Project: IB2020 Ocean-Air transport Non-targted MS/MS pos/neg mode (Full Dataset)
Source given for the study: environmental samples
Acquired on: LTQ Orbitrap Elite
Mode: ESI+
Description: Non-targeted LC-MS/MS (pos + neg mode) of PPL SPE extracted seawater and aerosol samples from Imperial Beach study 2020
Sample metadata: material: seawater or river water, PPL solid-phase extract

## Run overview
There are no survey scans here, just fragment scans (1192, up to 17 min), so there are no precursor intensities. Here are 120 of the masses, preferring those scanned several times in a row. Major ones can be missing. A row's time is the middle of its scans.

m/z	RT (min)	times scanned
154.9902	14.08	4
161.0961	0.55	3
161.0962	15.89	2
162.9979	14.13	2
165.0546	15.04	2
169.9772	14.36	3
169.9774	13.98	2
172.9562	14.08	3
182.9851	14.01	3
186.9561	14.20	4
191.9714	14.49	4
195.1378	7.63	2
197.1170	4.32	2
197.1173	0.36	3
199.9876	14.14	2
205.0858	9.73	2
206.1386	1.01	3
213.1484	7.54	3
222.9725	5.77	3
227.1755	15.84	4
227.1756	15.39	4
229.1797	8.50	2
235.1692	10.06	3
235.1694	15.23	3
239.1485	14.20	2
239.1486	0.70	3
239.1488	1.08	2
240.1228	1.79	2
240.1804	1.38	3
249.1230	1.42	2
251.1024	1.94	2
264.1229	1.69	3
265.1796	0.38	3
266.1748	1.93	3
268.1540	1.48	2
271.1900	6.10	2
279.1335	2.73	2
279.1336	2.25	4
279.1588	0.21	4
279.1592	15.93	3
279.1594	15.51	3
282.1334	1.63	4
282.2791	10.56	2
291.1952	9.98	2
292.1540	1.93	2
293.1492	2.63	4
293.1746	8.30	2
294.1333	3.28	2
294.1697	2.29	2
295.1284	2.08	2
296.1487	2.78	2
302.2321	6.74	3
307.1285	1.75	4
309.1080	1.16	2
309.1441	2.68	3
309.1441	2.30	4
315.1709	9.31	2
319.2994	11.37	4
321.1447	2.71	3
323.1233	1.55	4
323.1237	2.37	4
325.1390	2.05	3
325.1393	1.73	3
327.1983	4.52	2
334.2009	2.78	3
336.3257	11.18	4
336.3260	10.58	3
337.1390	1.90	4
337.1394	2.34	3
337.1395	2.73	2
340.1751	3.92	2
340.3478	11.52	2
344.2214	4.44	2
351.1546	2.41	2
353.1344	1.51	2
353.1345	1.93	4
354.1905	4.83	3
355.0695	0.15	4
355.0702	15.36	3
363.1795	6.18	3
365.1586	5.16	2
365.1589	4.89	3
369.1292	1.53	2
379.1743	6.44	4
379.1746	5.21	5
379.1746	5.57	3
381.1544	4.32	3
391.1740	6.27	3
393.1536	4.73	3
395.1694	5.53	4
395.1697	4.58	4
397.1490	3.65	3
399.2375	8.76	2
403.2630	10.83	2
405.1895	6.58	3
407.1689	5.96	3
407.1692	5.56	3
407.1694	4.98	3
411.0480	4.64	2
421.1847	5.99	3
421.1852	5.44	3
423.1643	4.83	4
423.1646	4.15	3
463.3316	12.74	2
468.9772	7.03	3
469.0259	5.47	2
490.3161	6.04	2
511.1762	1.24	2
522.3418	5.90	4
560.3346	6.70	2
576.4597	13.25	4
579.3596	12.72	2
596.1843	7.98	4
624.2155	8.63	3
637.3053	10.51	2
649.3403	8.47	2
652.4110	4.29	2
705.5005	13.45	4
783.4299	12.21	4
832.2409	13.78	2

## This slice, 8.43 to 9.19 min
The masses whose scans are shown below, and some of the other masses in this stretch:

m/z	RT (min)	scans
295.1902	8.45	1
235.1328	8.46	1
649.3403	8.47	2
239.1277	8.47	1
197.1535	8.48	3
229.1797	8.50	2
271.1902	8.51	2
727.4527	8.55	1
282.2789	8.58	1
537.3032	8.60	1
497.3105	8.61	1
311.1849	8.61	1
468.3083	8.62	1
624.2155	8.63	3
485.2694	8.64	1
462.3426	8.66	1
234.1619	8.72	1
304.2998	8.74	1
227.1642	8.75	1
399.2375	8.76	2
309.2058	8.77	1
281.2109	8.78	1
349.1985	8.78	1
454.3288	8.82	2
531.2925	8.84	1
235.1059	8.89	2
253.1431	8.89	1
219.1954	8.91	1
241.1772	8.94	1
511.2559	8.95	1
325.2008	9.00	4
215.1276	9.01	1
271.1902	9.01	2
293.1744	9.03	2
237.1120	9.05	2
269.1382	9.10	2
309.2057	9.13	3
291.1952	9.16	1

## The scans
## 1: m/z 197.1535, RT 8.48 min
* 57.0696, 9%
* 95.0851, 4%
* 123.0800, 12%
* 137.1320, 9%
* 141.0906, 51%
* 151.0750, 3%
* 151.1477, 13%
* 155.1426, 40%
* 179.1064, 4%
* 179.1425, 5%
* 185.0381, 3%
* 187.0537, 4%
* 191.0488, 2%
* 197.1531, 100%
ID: Ion formula C12H21O2+; adduct and structure open. Confidence 0.99.
Peak formulas, by exact mass:
- m/z 57.0696 C4H9+
- m/z 95.0851 C7H11+
- m/z 123.0800 C8H11O+
- m/z 137.1320 C10H17+
- m/z 141.0906 C8H13O2+
- m/z 151.1477 C11H19+
- m/z 155.1426 C10H19O+
- m/z 179.1425 C12H19O+
- m/z 197.1531 C12H21O2+ (precursor)

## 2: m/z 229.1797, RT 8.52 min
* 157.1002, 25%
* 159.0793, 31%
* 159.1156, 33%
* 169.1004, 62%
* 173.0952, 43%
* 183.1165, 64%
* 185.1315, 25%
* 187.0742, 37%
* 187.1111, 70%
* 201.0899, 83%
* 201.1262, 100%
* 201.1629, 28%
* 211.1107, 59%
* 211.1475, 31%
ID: Ion formula C13H25O3+; adduct and structure open. A better scan would help confirm this.

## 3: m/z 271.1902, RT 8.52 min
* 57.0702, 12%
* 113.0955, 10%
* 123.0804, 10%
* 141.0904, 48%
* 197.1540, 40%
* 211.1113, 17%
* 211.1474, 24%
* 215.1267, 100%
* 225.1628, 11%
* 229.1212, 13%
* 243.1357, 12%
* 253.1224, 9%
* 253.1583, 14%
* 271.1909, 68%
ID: C15H27O4+; most likely C15H26O4 as [M+H]+. No structure assigned. Confidence 0.76.
Peak formulas, by exact mass:
- m/z 57.0702 C4H9+
- m/z 113.0955 C7H13O+
- m/z 123.0804 C8H11O+
- m/z 141.0904 C8H13O2+
- m/z 215.1267 C11H19O4+
- m/z 271.1909 C15H27O4+ (precursor)

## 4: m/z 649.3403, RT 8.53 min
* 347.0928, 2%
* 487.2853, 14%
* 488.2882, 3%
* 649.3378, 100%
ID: C29H54NaO14+; most likely C29H54O14 as [M+Na]+. No structure assigned. Confidence 0.98.
Peak formulas, by exact mass:
- m/z 347.0928 C12H20NaO10+
- m/z 487.2853 C23H44NaO9+
- m/z 649.3378 C29H54NaO14+ (precursor)

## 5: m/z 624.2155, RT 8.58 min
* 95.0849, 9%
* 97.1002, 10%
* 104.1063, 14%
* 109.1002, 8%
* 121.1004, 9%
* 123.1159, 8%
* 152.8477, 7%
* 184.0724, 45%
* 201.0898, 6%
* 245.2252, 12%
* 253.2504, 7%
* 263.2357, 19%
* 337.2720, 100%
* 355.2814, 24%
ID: Small ions: 123.1159 C9H15+, 121.1004 C9H13+, 104.1063 C5H14NO+, 95.0849 C7H11+. No confident formula. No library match.

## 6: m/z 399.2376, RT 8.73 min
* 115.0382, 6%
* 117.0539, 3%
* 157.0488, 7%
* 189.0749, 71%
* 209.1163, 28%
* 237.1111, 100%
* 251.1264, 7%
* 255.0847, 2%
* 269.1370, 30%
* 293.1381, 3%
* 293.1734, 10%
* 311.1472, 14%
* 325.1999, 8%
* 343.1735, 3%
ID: C21H35O7+; most likely C21H34O7 as [M+H]+. No structure assigned. Confidence 0.85.
Peak formulas, by exact mass:
- m/z 115.0382 C5H7O3+
- m/z 157.0488 C7H9O4+
- m/z 189.0749 C8H13O5+
- m/z 209.1163 C12H17O3+
- m/z 237.1111 C13H17O4+
- m/z 251.1264 C14H19O4+
- m/z 269.1370 C14H21O5+
- m/z 293.1734 C17H25O4+
- m/z 311.1472 C16H23O6+
- m/z 325.1999 C18H29O5+

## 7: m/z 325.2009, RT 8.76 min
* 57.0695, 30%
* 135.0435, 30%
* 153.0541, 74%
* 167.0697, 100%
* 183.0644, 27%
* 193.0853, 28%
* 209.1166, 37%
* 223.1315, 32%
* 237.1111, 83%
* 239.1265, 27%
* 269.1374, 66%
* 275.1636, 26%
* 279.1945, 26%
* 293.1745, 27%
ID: Ion formula C18H29O5+; adduct and structure open. Confidence 0.95.
Peak formulas, by exact mass:
- m/z 57.0695 C4H9+
- m/z 135.0435 C8H7O2+
- m/z 153.0541 C8H9O3+
- m/z 167.0697 C9H11O3+
- m/z 183.0644 C9H11O4+
- m/z 193.0853 C11H13O3+
- m/z 209.1166 C12H17O3+
- m/z 223.1315 C13H19O3+
- m/z 237.1111 C13H17O4+
- m/z 239.1265 C13H19O4+
- m/z 269.1374 C14H21O5+
- m/z 275.1636 C17H23O3+
- m/z 279.1945 C17H27O3+
- m/z 293.1745 C17H25O4+

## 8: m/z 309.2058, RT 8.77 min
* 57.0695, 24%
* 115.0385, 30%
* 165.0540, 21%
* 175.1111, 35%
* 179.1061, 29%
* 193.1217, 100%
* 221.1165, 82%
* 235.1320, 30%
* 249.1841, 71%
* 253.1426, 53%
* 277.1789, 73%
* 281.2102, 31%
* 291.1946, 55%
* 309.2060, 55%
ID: Ion formula C18H29O4+; adduct and structure open. Confidence 0.93.
Peak formulas, by exact mass:
- m/z 57.0695 C4H9+
- m/z 115.0385 C5H7O3+
- m/z 165.0540 C9H9O3+
- m/z 175.1111 C12H15O+
- m/z 179.1061 C11H15O2+
- m/z 193.1217 C12H17O2+
- m/z 221.1165 C13H17O3+
- m/z 235.1320 C14H19O3+
- m/z 249.1841 C16H25O2+
- m/z 253.1426 C14H21O4+
- m/z 277.1789 C17H25O3+
- m/z 281.2102 C17H29O3+
- m/z 291.1946 C18H27O3+
- m/z 309.2060 C18H29O4+ (precursor)

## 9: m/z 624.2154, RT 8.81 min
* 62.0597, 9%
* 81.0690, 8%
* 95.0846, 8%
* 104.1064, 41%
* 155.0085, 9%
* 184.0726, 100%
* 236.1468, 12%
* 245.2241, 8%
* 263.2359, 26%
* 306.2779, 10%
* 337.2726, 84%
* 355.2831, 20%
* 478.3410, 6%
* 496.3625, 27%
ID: Small ions: 104.1064 C5H14NO+, 62.0597 C2H8NO+. No confident formula. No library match.

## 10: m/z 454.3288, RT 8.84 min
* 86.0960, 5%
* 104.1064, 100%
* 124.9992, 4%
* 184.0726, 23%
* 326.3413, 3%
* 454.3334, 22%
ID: Probably LPC O-14:0, C22H48NO6P, as [M+H]+. Confidence 0.79.
Peak formulas, by exact mass:
- m/z 86.0960 C5H12N+
- m/z 104.1064 C5H14NO+
- m/z 184.0726 C5H15NO4P+

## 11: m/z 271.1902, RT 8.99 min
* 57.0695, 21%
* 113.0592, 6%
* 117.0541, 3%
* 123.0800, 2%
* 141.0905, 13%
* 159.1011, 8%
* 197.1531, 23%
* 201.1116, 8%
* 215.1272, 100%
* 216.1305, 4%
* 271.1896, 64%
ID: C15H27O4+; most likely C15H26O4 as [M+H]+. No structure assigned. Confidence 0.87.
Peak formulas, by exact mass:
- m/z 57.0695 C4H9+
- m/z 113.0592 C6H9O2+
- m/z 141.0905 C8H13O2+
- m/z 159.1011 C8H15O3+
- m/z 197.1531 C12H21O2+
- m/z 201.1116 C10H17O4+
- m/z 215.1272 C11H19O4+
- m/z 271.1896 C15H27O4+ (precursor)

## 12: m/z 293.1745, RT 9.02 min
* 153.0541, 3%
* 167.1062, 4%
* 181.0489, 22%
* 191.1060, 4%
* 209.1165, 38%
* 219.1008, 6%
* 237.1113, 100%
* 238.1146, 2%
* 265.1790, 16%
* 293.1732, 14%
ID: C17H25O4+; most likely C17H24O4 as [M+H]+. No structure assigned. Confidence 0.82.
Peak formulas, by exact mass:
- m/z 181.0489 C9H9O4+
- m/z 209.1165 C12H17O3+
- m/z 219.1008 C13H15O3+
- m/z 237.1113 C13H17O4+
- m/z 265.1790 C16H25O3+
- m/z 293.1732 C17H25O4+ (precursor)

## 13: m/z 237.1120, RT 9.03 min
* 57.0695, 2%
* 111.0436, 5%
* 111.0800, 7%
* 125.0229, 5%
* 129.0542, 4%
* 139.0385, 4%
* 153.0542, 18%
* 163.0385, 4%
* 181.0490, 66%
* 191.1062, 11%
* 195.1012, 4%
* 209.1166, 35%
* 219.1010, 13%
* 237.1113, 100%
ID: Ion formula C13H17O4+; adduct and structure open. Confidence 1.00.
Peak formulas, by exact mass:
- m/z 111.0436 C6H7O2+
- m/z 111.0800 C7H11O+
- m/z 125.0229 C6H5O3+
- m/z 129.0542 C6H9O3+
- m/z 139.0385 C7H7O3+
- m/z 153.0542 C8H9O3+
- m/z 163.0385 C9H7O3+
- m/z 181.0490 C9H9O4+
- m/z 191.1062 C12H15O2+
- m/z 195.1012 C11H15O3+
- m/z 209.1166 C12H17O3+
- m/z 219.1010 C13H15O3+
- m/z 237.1113 C13H17O4+ (precursor)

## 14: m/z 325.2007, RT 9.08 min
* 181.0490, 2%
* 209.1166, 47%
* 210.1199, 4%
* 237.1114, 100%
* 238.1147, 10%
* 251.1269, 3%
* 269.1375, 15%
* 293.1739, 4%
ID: C18H29O5+; most likely C18H28O5 as [M+H]+. No structure assigned. Confidence 0.82.
Peak formulas, by exact mass:
- m/z 209.1166 C12H17O3+
- m/z 237.1114 C13H17O4+
- m/z 269.1375 C14H21O5+

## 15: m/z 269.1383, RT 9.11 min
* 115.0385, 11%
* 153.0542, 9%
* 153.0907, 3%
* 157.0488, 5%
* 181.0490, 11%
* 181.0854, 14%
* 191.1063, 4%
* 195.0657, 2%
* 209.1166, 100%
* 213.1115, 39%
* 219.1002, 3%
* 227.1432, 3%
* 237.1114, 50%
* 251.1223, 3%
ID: C14H21O5+; most likely C14H20O5 as [M+H]+. No structure assigned. Confidence 0.96.
Peak formulas, by exact mass:
- m/z 115.0385 C5H7O3+
- m/z 153.0542 C8H9O3+
- m/z 157.0488 C7H9O4+
- m/z 181.0490 C9H9O4+
- m/z 181.0854 C10H13O3+
- m/z 209.1166 C12H17O3+
- m/z 213.1115 C11H17O4+
- m/z 237.1114 C13H17O4+
Candidates for C14H20O5 [M+H]+, with the chance of each:
- methyl 5-(4,4-dimethyl-2,6-dioxocyclohexyl)-5-oxopentanoate, COC(=O)CCCC(=O)C1C(=O)CC(C)(C)CC1=O 0.17
- COC(=O)CC1CCOC(=O)C12CC(C)(C)CC2=O 0.12
- COC(=O)CCC(O)=C1C(=O)CC(C)(C)C(C)C1=O (in silico) 0.04
- something else 0.67

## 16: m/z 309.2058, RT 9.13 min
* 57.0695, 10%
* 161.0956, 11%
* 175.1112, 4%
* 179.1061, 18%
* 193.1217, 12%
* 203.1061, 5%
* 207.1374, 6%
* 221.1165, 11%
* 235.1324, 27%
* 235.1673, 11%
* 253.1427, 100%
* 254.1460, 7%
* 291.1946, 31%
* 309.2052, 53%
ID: Ion formula C18H29O4+; adduct and structure open. Confidence 0.98.
Peak formulas, by exact mass:
- m/z 57.0695 C4H9+
- m/z 161.0956 C11H13O+
- m/z 175.1112 C12H15O+
- m/z 179.1061 C11H15O2+
- m/z 193.1217 C12H17O2+
- m/z 207.1374 C13H19O2+
- m/z 221.1165 C13H17O3+
- m/z 235.1324 C14H19O3+
- m/z 235.1673 C15H23O2+
- m/z 253.1427 C14H21O4+
- m/z 291.1946 C18H27O3+
- m/z 309.2052 C18H29O4+ (precursor)

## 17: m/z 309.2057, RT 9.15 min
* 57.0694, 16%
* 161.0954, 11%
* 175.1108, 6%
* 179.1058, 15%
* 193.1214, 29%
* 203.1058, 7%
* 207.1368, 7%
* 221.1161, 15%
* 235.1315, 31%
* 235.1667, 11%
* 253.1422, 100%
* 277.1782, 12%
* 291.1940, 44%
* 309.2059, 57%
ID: Ion formula C18H29O4+; adduct and structure open. Confidence 0.98.
Peak formulas, by exact mass:
- m/z 57.0694 C4H9+
- m/z 161.0954 C11H13O+
- m/z 175.1108 C12H15O+
- m/z 179.1058 C11H15O2+
- m/z 193.1214 C12H17O2+
- m/z 207.1368 C13H19O2+
- m/z 221.1161 C13H17O3+
- m/z 235.1315 C14H19O3+
- m/z 253.1422 C14H21O4+
- m/z 277.1782 C17H25O3+
- m/z 291.1940 C18H27O3+
- m/z 309.2059 C18H29O4+ (precursor)

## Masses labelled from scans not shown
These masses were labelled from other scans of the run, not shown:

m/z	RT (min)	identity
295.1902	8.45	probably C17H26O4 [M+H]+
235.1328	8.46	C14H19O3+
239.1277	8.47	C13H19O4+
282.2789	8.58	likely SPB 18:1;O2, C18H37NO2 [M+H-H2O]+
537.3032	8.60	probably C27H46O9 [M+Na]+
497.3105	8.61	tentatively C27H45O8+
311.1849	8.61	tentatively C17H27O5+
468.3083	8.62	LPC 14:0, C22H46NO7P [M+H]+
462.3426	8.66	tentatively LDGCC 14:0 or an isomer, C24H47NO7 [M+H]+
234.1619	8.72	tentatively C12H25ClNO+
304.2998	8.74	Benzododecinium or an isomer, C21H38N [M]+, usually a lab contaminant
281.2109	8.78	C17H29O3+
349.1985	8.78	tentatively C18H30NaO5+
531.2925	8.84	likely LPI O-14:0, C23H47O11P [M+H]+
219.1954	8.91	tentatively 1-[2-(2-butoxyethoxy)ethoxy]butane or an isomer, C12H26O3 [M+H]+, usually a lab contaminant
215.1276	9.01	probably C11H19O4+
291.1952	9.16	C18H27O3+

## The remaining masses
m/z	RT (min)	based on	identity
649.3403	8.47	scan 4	probably C29H54O14 [M+Na]+
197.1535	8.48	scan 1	C12H21O2+
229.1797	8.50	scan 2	probably C13H25O3+
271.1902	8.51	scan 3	probably C15H26O4 [M+H]+
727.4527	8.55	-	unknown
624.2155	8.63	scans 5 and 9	unknown
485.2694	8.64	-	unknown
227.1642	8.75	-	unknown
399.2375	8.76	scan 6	probably C21H34O7 [M+H]+
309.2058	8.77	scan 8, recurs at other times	C18H29O4+ (perhaps background, or a peak's tail)
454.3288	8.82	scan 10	likely LPC O-14:0, C22H48NO6P [M+H]+
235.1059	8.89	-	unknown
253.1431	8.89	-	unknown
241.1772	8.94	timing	probably [M+Na]+ of the molecule that gives 219.1954 (tentatively 1-[2-(2-butoxyethoxy)ethoxy]butane or an isomer), usually a lab contaminant
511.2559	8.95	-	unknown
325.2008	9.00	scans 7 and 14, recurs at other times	probably C18H28O5 [M+H]+ (perhaps background, or a peak's tail)
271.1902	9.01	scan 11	probably C15H26O4 [M+H]+
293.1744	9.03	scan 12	probably C17H24O4 [M+H]+
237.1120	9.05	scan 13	C13H17O4+
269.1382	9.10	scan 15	probably C14H20O5 [M+H]+
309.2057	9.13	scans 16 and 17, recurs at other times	C18H29O4+ (perhaps background, or a peak's tail)

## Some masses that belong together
- At 8.91 min, 2 masses probably come from one molecule, tentatively 1-[2-(2-butoxyethoxy)ethoxy]butane or an isomer (C12H26O3), usually a lab contaminant: 219.1954 [M+H]+ and 241.1772 [M+Na]+.